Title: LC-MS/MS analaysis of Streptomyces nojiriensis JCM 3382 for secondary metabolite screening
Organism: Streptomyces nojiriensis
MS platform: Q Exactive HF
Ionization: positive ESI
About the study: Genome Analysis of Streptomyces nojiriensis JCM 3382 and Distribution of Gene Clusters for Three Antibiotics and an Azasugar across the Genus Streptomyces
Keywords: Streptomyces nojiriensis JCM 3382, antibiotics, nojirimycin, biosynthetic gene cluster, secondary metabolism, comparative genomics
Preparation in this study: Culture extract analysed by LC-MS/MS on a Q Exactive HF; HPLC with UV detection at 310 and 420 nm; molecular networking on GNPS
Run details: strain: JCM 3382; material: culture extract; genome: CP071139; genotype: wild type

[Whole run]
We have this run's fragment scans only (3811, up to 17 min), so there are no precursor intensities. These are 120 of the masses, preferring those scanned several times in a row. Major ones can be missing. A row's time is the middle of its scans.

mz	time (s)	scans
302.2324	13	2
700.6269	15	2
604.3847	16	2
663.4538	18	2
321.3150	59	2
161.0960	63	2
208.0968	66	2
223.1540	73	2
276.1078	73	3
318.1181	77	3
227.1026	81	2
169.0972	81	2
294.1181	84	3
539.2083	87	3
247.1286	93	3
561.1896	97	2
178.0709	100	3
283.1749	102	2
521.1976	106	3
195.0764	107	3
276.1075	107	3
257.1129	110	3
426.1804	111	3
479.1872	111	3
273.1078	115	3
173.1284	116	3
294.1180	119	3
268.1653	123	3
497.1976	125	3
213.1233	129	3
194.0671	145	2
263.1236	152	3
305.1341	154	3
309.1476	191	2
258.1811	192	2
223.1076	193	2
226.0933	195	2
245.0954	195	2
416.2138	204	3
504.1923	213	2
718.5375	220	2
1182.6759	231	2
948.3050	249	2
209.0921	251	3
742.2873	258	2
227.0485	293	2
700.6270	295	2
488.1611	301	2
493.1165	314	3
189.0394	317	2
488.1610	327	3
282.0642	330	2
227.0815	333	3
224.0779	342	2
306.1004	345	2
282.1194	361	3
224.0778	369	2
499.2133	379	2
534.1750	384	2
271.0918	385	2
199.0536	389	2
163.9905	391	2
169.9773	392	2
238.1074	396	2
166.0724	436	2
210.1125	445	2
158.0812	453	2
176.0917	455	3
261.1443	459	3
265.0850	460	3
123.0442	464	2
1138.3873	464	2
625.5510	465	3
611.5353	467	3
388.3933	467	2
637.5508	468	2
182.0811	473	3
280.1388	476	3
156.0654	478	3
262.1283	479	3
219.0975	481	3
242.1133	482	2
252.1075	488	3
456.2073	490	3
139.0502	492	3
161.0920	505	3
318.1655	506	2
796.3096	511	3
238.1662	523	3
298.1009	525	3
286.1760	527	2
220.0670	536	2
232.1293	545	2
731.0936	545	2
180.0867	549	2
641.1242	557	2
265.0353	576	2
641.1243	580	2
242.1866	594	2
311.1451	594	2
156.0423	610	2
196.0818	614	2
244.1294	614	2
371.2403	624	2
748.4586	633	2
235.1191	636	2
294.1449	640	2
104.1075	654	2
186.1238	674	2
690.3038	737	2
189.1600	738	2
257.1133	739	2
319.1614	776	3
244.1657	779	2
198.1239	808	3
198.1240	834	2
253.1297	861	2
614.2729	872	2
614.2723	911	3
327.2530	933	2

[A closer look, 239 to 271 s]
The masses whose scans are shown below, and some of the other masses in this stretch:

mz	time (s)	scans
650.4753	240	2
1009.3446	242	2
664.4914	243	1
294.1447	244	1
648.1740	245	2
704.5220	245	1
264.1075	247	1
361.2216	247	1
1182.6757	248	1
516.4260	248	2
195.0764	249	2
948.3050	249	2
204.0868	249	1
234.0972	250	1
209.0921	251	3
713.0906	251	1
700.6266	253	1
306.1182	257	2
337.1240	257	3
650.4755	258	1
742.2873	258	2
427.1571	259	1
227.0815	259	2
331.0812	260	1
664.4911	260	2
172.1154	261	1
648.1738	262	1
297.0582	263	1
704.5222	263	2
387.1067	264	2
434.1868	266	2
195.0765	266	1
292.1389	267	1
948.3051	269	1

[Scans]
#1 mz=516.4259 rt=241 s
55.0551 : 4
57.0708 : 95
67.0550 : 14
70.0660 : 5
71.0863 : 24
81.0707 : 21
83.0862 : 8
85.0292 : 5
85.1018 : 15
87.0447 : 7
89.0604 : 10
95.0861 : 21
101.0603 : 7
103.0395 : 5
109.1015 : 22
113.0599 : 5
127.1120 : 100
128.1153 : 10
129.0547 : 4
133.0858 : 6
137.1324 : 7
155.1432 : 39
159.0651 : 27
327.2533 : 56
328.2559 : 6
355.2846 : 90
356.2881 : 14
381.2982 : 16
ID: Ion C29H58NO6+, likely [M+NH4]+ of C29H54O6; structure open.
Fragment ions:
- 55.0551 C4H7+
- 57.0708 C4H9+
- 67.0550 C5H7+
- 71.0863 C5H11+
- 81.0707 C6H9+
- 83.0862 C6H11+
- 85.0292 C4H5O2+
- 85.1018 C6H13+
- 87.0447 C4H7O2+
- 95.0861 C7H11+
- 101.0603 C5H9O2+
- 103.0395 C4H7O3+
- 109.1015 C8H13+
- 113.0599 C6H9O2+
- 127.1120 C8H15O+
- 129.0547 C6H9O3+
- 137.1324 C10H17+
- 155.1432 C10H19O+
- 159.0651 C7H11O4+
- 327.2533 C19H35O4+
- 355.2846 C21H39O4+

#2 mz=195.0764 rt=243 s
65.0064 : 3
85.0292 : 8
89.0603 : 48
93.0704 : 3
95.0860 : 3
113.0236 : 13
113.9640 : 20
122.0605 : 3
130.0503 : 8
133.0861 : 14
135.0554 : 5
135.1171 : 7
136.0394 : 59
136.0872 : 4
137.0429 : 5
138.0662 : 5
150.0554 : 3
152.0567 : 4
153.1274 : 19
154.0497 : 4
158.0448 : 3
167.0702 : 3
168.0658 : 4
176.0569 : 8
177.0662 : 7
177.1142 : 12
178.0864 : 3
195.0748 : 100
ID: Mass differences fit H2O to 177.0662. By mass alone: 168.0658 C8H10NO3+, 138.0662 C6H8N3O+, 136.0394 C7H6NO2+, 135.0554 C7H7N2O+, 133.0861 C6H13O3+, 130.0503 C5H8NO3+, 122.0605 C7H8NO+, 113.0236 C5H5O3+, 95.0860 C7H11+, 89.0603 C4H9O2+. Possible markers: 133.0861 (polyethylene glycol unit), 89.0603 (polyethylene glycol unit).

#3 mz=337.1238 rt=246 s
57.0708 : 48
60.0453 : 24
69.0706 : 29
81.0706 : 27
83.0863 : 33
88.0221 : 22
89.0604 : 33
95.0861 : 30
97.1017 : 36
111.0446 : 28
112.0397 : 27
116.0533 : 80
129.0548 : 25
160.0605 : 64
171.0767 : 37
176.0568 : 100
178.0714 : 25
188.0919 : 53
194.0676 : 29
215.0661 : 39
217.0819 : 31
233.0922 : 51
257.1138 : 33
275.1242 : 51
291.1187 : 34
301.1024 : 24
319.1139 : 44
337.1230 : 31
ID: Ion C12H21N2O9+, likely [M+H]+ of C12H20N2O9; structure open. This scan alone may not settle the call.
Fragment ions:
- 57.0708 C4H9+
- 60.0453 C2H6NO+
- 69.0706 C5H9+
- 81.0706 C6H9+
- 83.0863 C6H11+
- 89.0604 C4H9O2+
- 95.0861 C7H11+
- 97.1017 C7H13+
- 111.0446 C6H7O2+
- 112.0397 C5H6NO2+
- 129.0548 C6H9O3+
- 160.0605 C6H10NO4+
- 171.0767 C7H11N2O3+
- 176.0568 C6H10NO5+
- 178.0714 C6H12NO5+
- 188.0919 C8H14NO4+
- 215.0661 C8H11N2O5+
- 217.0819 C8H13N2O5+
- 257.1138 C11H17N2O5+ (CH4O4 lost)
- 275.1242 C11H19N2O6+ (CH2O3 lost)
- 291.1187 C11H19N2O7+ (CH2O2 lost)
- 319.1139 C12H19N2O8+ (H2O lost)
- 337.1230 C12H21N2O9+ (precursor)

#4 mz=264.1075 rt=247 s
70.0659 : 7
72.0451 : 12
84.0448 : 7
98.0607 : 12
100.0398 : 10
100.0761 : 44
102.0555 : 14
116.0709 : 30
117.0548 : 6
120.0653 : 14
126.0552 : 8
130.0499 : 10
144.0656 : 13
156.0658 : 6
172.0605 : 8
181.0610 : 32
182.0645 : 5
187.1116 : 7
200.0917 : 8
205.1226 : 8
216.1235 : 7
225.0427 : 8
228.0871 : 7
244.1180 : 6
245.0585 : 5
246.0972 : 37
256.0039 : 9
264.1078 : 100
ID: Composition C10H18NO7+; not identified further.
Fragment ions:
- 70.0659 C4H8N+
- 72.0451 C3H6NO+
- 84.0448 C4H6NO+
- 98.0607 C5H8NO+
- 100.0398 C4H6NO2+
- 100.0761 C5H10NO+
- 102.0555 C4H8NO2+
- 116.0709 C5H10NO2+
- 117.0548 C5H9O3+
- 120.0653 C4H10NO3+
- 126.0552 C6H8NO2+
- 130.0499 C5H8NO3+
- 144.0656 C6H10NO3+
- 156.0658 C7H10NO3+
- 172.0605 C7H10NO4+ (C3H8O3 lost)
- 200.0917 C9H14NO4+ (CH2O2 + H2O lost)
- 228.0871 C10H14NO5+ (2 H2O lost)
- 246.0972 C10H16NO6+ (H2O lost)
- 264.1078 C10H18NO7+ (precursor)

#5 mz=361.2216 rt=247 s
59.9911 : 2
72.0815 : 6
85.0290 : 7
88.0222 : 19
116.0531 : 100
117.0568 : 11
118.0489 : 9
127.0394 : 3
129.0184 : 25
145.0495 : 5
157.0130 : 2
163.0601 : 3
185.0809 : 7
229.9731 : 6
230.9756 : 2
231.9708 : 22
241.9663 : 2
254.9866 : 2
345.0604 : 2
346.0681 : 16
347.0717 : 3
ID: Tentative composition C18H33O7+. Much of the strong signal is not assigned to this ion.

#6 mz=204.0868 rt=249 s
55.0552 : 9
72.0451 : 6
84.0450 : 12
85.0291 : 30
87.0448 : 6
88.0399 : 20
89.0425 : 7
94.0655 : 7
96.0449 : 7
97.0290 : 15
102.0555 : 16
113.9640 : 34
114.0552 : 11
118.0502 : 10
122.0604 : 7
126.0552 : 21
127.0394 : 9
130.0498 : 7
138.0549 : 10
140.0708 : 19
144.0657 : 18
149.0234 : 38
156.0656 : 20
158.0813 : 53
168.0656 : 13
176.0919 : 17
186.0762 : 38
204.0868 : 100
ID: Composition C8H14NO5+; not identified further.
Fragment ions:
- 55.0552 C4H7+
- 72.0451 C3H6NO+
- 84.0450 C4H6NO+
- 85.0291 C4H5O2+
- 87.0448 C4H7O2+
- 88.0399 C3H6NO2+
- 94.0655 C6H8N+
- 96.0449 C5H6NO+
- 97.0290 C5H5O2+
- 102.0555 C4H8NO2+
- 114.0552 C5H8NO2+ (C3H6O3 lost)
- 118.0502 C4H8NO3+ (C4H6O2 lost)
- 122.0604 C7H8NO+
- 126.0552 C6H8NO2+ (C2H6O3 lost)
- 127.0394 C6H7O3+ (C2H7NO2 lost)
- 130.0498 C5H8NO3+ (C3H6O2 lost)
- 138.0549 C7H8NO2+
- 140.0708 C7H10NO2+ (CH2O2 + H2O lost)
- 144.0657 C6H10NO3+ (C2H4O2 lost)
- 156.0656 C7H10NO3+ (CH4O2 lost)
- 158.0813 C7H12NO3+ (CH2O2 lost)
- 168.0656 C8H10NO3+ (2 H2O lost)
- 176.0919 C7H14NO4+ (CO lost)
- 186.0762 C8H12NO4+ (H2O lost)
- 204.0868 C8H14NO5+ (precursor)

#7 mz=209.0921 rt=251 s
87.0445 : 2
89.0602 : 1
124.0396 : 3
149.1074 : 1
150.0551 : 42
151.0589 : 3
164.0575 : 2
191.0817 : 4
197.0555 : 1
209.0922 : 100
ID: Ion C10H13N2O3+, likely [M+H]+ of C10H12N2O3; structure open.
Fragment ions:
- 87.0445 C4H7O2+
- 124.0396 C6H6NO2+ (C4H7NO lost)
- 150.0551 C8H8NO2+ (C2H5NO lost)
- 191.0817 C10H11N2O2+ (H2O lost)
- 209.0922 C10H13N2O3+ (precursor)

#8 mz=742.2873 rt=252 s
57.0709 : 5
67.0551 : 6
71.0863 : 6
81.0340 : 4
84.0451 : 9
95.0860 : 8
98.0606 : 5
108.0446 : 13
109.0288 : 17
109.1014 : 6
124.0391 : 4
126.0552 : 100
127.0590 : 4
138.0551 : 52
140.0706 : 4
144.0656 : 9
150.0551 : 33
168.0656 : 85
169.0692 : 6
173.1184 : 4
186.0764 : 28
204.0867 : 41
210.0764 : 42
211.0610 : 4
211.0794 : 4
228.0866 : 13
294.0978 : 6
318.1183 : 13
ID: Composition C29H48N3O19+; not identified further.
Fragment ions:
- 57.0709 C4H9+
- 67.0551 C5H7+
- 71.0863 C5H11+
- 81.0340 C5H5O+
- 84.0451 C4H6NO+
- 95.0860 C7H11+
- 98.0606 C5H8NO+
- 108.0446 C6H6NO+
- 109.0288 C6H5O2+
- 109.1014 C8H13+
- 126.0552 C6H8NO2+
- 138.0551 C7H8NO2+
- 144.0656 C6H10NO3+
- 150.0551 C8H8NO2+
- 168.0656 C8H10NO3+
- 186.0764 C8H12NO4+
- 204.0867 C8H14NO5+
- 210.0764 C10H12NO4+
- 228.0866 C10H14NO5+
- 294.0978 C14H16NO6+

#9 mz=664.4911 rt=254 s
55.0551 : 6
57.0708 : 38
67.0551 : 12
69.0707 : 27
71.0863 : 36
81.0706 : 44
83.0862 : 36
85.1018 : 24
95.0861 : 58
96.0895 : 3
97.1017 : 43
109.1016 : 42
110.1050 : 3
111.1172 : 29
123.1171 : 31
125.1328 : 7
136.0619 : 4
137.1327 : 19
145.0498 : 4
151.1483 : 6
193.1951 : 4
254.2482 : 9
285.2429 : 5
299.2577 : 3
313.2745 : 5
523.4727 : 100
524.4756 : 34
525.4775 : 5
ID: PE 30:0, C35H70NO8P, [M+H]+; phosphatidylethanolamine by its class-specific fragments.
Fragment ions:
- 55.0551 C4H7+
- 57.0708 C4H9+
- 67.0551 C5H7+
- 69.0707 C5H9+
- 71.0863 C5H11+
- 81.0706 C6H9+
- 83.0862 C6H11+
- 85.1018 C6H13+
- 95.0861 C7H11+
- 97.1017 C7H13+
- 109.1016 C8H13+
- 111.1172 C8H15+
- 123.1171 C9H15+
- 125.1328 C9H17+
- 136.0619 C4H10NO4+
- 137.1327 C10H17+
- 151.1483 C11H19+
- 254.2482 C16H32NO+
- 285.2429 C17H33O3+
- 313.2745 C19H37O3+
- 523.4727 C33H63O4+

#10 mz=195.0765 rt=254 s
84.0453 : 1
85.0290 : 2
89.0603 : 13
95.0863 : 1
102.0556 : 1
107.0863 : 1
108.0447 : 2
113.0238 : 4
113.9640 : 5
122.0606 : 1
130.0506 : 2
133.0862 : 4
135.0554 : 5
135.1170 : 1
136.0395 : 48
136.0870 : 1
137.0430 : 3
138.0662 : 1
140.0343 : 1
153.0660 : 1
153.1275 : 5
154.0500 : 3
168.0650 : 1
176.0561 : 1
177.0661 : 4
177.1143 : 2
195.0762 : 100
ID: Composition C9H11N2O3+; not identified further.
Fragment ions:
- 108.0447 C6H6NO+ (C3H5NO2 lost)
- 113.0238 C5H5O3+ (C4H6N2 lost)
- 135.0554 C7H7N2O+ (C2H4O2 lost)
- 136.0395 C7H6NO2+ (C2H5NO lost)
- 154.0500 C7H8NO3+ (C2H3N lost)
- 177.0661 C9H9N2O2+ (H2O lost)
- 195.0762 C9H11N2O3+ (precursor)

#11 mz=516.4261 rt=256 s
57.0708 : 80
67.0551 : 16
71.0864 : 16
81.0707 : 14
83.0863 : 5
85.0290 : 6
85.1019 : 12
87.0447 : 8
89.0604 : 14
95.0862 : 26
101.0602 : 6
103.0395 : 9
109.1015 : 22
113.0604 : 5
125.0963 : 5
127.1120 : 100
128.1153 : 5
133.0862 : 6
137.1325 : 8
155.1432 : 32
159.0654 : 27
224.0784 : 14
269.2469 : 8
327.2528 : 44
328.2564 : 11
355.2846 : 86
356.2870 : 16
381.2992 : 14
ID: Ion C29H58NO6+, likely [M+NH4]+ of C29H54O6; structure open.
Fragment ions:
- 57.0708 C4H9+
- 67.0551 C5H7+
- 71.0864 C5H11+
- 81.0707 C6H9+
- 83.0863 C6H11+
- 85.0290 C4H5O2+
- 85.1019 C6H13+
- 87.0447 C4H7O2+
- 95.0862 C7H11+
- 101.0602 C5H9O2+
- 103.0395 C4H7O3+
- 109.1015 C8H13+
- 113.0604 C6H9O2+
- 125.0963 C8H13O+
- 127.1120 C8H15O+
- 137.1325 C10H17+
- 155.1432 C10H19O+
- 159.0654 C7H11O4+
- 355.2846 C21H39O4+

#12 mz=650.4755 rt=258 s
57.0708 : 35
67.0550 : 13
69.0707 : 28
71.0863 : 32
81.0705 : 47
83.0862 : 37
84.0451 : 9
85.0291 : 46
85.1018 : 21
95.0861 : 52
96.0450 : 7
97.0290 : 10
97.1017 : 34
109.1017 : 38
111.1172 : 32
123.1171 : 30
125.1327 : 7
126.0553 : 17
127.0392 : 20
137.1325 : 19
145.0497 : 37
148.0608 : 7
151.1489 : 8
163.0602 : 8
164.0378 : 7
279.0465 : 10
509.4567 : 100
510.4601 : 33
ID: phosphatidylethanolamine; PE 29:0; C34H68NO8P; [M+H]+.
Fragment ions:
- 57.0708 C4H9+
- 67.0550 C5H7+
- 69.0707 C5H9+
- 71.0863 C5H11+
- 81.0705 C6H9+
- 83.0862 C6H11+
- 84.0451 C4H6NO+
- 85.0291 C4H5O2+
- 85.1018 C6H13+
- 95.0861 C7H11+
- 96.0450 C5H6NO+
- 97.0290 C5H5O2+
- 97.1017 C7H13+
- 109.1017 C8H13+
- 111.1172 C8H15+
- 123.1171 C9H15+
- 125.1327 C9H17+
- 126.0553 C6H8NO2+
- 127.0392 C6H7O3+
- 137.1325 C10H17+
- 145.0497 C6H9O4+
- 148.0608 C5H10NO4+
- 151.1489 C11H19+
- 163.0602 C6H11O5+
- 509.4567 C32H61O4+

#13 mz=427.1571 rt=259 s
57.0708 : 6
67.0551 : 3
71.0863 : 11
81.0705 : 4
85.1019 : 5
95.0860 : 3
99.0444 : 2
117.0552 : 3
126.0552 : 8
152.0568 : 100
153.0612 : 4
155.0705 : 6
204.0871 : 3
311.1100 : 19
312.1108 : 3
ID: By mass alone: 155.0705 C8H11O3+, 126.0552 C6H8NO2+, 85.1019 C6H13+.

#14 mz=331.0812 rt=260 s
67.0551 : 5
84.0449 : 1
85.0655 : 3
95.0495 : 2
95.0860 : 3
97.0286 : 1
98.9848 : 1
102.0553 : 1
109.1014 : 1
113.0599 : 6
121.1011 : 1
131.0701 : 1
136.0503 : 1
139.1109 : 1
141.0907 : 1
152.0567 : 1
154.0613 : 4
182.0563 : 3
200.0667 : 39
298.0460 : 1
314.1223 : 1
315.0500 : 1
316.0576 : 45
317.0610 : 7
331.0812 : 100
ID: Tentative composition C17H15O7+.

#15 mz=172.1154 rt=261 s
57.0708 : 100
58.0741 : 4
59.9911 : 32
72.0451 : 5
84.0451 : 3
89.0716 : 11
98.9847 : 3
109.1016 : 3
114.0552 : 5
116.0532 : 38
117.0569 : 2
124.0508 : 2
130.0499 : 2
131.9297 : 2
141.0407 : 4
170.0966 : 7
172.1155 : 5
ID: Ion C9H18NS+, likely [M+H]+ of C9H17NS; structure open.
Candidates for C9H17NS [M+H]+, with the chance of each:
- 15% CC(C)CCCCCN=C=S (in silico)
- 9% 1-isothiocyanato-2,4,4-trimethylpentane, CC(CN=C=S)CC(C)(C)C
- 7% 2-isothiocyanato-2,4,4-trimethylpentane, CC(C)(C)CC(C)(C)N=C=S
- 69% not listed
Fragment ions:
- 57.0708 C4H9+
- 59.9911 CH2NS+
- 116.0532 C5H10NS+ (C4H8 lost)
- 172.1155 C9H18NS+ (precursor)

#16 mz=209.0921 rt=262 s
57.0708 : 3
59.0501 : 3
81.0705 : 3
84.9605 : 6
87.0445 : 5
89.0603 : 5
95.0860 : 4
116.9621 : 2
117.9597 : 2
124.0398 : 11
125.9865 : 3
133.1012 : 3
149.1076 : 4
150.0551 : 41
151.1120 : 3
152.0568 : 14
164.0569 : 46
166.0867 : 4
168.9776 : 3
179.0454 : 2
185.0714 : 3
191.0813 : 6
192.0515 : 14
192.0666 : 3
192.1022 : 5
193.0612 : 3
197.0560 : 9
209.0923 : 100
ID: Tentative composition C10H13N2O3+.

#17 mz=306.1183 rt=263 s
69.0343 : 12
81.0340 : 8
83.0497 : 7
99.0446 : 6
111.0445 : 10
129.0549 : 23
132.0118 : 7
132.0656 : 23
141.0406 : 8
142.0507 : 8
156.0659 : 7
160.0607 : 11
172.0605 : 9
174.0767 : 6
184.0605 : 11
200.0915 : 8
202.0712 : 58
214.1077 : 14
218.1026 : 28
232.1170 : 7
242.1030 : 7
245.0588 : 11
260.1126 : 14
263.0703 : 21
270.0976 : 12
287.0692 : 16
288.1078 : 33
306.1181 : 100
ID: Composition C12H20NO8+; not identified further.
Fragment ions:
- 69.0343 C4H5O+
- 81.0340 C5H5O+
- 83.0497 C5H7O+
- 99.0446 C5H7O2+
- 111.0445 C6H7O2+
- 129.0549 C6H9O3+
- 132.0656 C5H10NO3+
- 141.0406 C3H9O6+
- 142.0507 C6H8NO3+
- 156.0659 C7H10NO3+
- 160.0607 C6H10NO4+
- 172.0605 C7H10NO4+
- 174.0767 C7H12NO4+
- 184.0605 C8H10NO4+
- 200.0915 C9H14NO4+
- 202.0712 C8H12NO5+
- 214.1077 C10H16NO4+ (C2H4O4 lost)
- 218.1026 C9H16NO5+ (C3H4O3 lost)
- 242.1030 C11H16NO5+ (CH2O2 + H2O lost)
- 270.0976 C12H16NO6+ (2 H2O lost)
- 288.1078 C12H18NO7+ (H2O lost)
- 306.1181 C12H20NO8+ (precursor)

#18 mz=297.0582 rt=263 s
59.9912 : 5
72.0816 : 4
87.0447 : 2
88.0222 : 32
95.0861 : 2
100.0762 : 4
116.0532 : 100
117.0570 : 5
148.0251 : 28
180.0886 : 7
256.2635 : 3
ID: Putatively Disulfiram (C10H20N2S4, [M+H]+): CCN(CC)C(=S)SSC(=S)N(CC)CC

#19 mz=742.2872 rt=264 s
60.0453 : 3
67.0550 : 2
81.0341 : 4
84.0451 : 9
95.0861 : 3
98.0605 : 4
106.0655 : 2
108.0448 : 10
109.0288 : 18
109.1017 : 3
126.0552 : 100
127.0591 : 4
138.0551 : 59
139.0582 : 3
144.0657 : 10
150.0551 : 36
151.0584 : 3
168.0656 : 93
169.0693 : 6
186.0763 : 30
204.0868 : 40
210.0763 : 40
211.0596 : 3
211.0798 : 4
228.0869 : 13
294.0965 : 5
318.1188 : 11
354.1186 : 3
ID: Composition C29H48N3O19+; not identified further.
Fragment ions:
- 81.0341 C5H5O+
- 84.0451 C4H6NO+
- 98.0605 C5H8NO+
- 108.0448 C6H6NO+
- 109.0288 C6H5O2+
- 126.0552 C6H8NO2+
- 138.0551 C7H8NO2+
- 144.0657 C6H10NO3+
- 150.0551 C8H8NO2+
- 168.0656 C8H10NO3+
- 186.0763 C8H12NO4+
- 204.0868 C8H14NO5+
- 210.0763 C10H12NO4+
- 228.0869 C10H14NO5+
- 318.1188 C13H20NO8+

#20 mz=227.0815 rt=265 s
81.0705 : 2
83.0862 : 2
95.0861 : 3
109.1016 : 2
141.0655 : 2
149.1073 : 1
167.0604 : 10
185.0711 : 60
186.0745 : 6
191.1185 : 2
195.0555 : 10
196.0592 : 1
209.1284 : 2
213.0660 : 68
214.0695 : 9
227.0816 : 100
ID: Ion C13H11N2O2+, likely [M+H]+ of C13H10N2O2; structure open.
Candidates for C13H10N2O2 [M+H]+, with the chance of each:
- 16% COC(=O)c1nccc2c1[nH]c1ccccc12
- 9% COC(=O)c1cc2c3ccccc3nc-2c[nH]1 (in silico)
- 75% not listed
Fragment ions:
- 167.0604 C11H7N2+ (C2H4O2 lost)
- 185.0711 C11H9N2O+ (C2H2O lost)
- 195.0555 C12H7N2O+ (CH4O lost)
- 213.0660 C12H9N2O2+ (CH2 lost)
- 227.0816 C13H11N2O2+ (precursor)

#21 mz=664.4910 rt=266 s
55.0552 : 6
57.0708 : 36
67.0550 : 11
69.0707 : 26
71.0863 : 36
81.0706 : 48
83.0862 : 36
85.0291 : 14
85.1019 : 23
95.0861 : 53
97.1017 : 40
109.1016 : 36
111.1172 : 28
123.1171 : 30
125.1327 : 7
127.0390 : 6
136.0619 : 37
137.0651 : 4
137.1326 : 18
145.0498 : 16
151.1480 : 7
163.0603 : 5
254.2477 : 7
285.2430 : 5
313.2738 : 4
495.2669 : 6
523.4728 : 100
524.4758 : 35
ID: phosphatidylethanolamine; PE 30:0; C35H70NO8P; [M+H]+.
Fragment ions:
- 55.0552 C4H7+
- 57.0708 C4H9+
- 67.0550 C5H7+
- 69.0707 C5H9+
- 71.0863 C5H11+
- 81.0706 C6H9+
- 83.0862 C6H11+
- 85.0291 C4H5O2+
- 85.1019 C6H13+
- 95.0861 C7H11+
- 97.1017 C7H13+
- 109.1016 C8H13+
- 111.1172 C8H15+
- 123.1171 C9H15+
- 125.1327 C9H17+
- 127.0390 C6H7O3+
- 137.1326 C10H17+
- 145.0498 C6H9O4+
- 151.1480 C11H19+
- 163.0603 C6H11O5+
- 254.2477 C16H32NO+
- 285.2430 C17H33O3+
- 523.4728 C33H63O4+

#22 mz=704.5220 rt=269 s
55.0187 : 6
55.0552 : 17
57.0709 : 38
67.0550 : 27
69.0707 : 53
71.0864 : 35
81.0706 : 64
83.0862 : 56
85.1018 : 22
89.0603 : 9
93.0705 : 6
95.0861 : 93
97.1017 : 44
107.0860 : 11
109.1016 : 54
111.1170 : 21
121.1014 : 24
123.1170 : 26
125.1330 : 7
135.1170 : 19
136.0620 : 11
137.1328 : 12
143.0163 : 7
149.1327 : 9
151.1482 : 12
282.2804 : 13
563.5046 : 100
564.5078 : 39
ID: Level 3: PE 33:1 | C38H74NO8P | [M+H]+.
Fragment ions:
- 55.0187 C3H3O+
- 55.0552 C4H7+
- 57.0709 C4H9+
- 67.0550 C5H7+
- 69.0707 C5H9+
- 71.0864 C5H11+
- 81.0706 C6H9+
- 83.0862 C6H11+
- 85.1018 C6H13+
- 93.0705 C7H9+
- 95.0861 C7H11+
- 97.1017 C7H13+
- 107.0860 C8H11+
- 109.1016 C8H13+
- 111.1170 C8H15+
- 121.1014 C9H13+
- 123.1170 C9H15+
- 125.1330 C9H17+
- 135.1170 C10H15+
- 137.1328 C10H17+
- 149.1327 C11H17+
- 151.1482 C11H19+
- 282.2804 C18H36NO+
- 563.5046 C36H67O4+

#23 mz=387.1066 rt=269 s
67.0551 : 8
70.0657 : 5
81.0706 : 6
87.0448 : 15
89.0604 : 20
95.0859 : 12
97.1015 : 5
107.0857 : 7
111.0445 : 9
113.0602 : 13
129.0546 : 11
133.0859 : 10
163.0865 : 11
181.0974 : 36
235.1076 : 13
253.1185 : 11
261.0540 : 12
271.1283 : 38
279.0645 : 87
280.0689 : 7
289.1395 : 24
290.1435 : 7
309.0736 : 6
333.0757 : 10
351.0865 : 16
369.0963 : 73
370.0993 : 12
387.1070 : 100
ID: Tentative composition C18H20NaO8+.
Fragment ions:
- 67.0551 C5H7+
- 81.0706 C6H9+
- 87.0448 C4H7O2+
- 89.0604 C4H9O2+
- 95.0859 C7H11+
- 97.1015 C7H13+
- 107.0857 C8H11+
- 111.0445 C6H7O2+
- 113.0602 C6H9O2+
- 129.0546 C6H9O3+
- 133.0859 C6H13O3+
- 279.0645 C15H12NaO4+
- 309.0736 C16H14NaO5+ (C2H6O3 lost)
- 369.0963 C18H18NaO7+ (H2O lost)
- 387.1070 C18H20NaO8+ (precursor)

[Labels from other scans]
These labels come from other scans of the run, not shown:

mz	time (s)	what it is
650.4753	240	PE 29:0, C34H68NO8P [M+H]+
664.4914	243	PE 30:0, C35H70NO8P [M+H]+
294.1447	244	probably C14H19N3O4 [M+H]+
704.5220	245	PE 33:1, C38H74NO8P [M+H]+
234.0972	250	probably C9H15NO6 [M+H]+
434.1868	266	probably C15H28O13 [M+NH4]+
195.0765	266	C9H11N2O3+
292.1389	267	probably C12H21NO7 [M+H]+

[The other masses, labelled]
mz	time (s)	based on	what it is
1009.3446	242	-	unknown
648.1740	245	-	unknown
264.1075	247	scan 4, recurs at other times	C10H18NO7+ (perhaps background, or a peak's tail)
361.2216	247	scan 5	tentatively C18H33O7+ (the spectrum may be mixed)
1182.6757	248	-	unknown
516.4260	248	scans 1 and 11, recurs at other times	probably C29H54O6 [M+NH4]+ (perhaps background, or a peak's tail)
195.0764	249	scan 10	C9H11N2O3+
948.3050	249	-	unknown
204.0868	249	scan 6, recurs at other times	C8H14NO5+ (perhaps background, or a peak's tail)
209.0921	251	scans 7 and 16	probably C10H12N2O3 [M+H]+
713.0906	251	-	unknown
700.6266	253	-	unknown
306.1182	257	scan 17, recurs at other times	C12H20NO8+ (perhaps background, or a peak's tail)
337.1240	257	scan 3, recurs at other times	probably C12H20N2O9 [M+H]+ (perhaps background, or a peak's tail)
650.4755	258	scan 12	PE 29:0, C34H68NO8P [M+H]+
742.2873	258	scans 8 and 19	C29H48N3O19+
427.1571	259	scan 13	unknown
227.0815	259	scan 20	probably C13H10N2O2 [M+H]+
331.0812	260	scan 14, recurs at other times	tentatively C17H15O7+ (perhaps background, or a peak's tail)
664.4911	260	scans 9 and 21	PE 30:0, C35H70NO8P [M+H]+
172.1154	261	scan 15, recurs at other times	probably C9H17NS [M+H]+ (perhaps background, or a peak's tail)
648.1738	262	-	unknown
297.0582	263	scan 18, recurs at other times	putatively Disulfiram, C10H20N2S4 [M+H]+ (perhaps background, or a peak's tail)
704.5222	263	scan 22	PE 33:1, C38H74NO8P [M+H]+
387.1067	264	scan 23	tentatively C18H20NaO8+
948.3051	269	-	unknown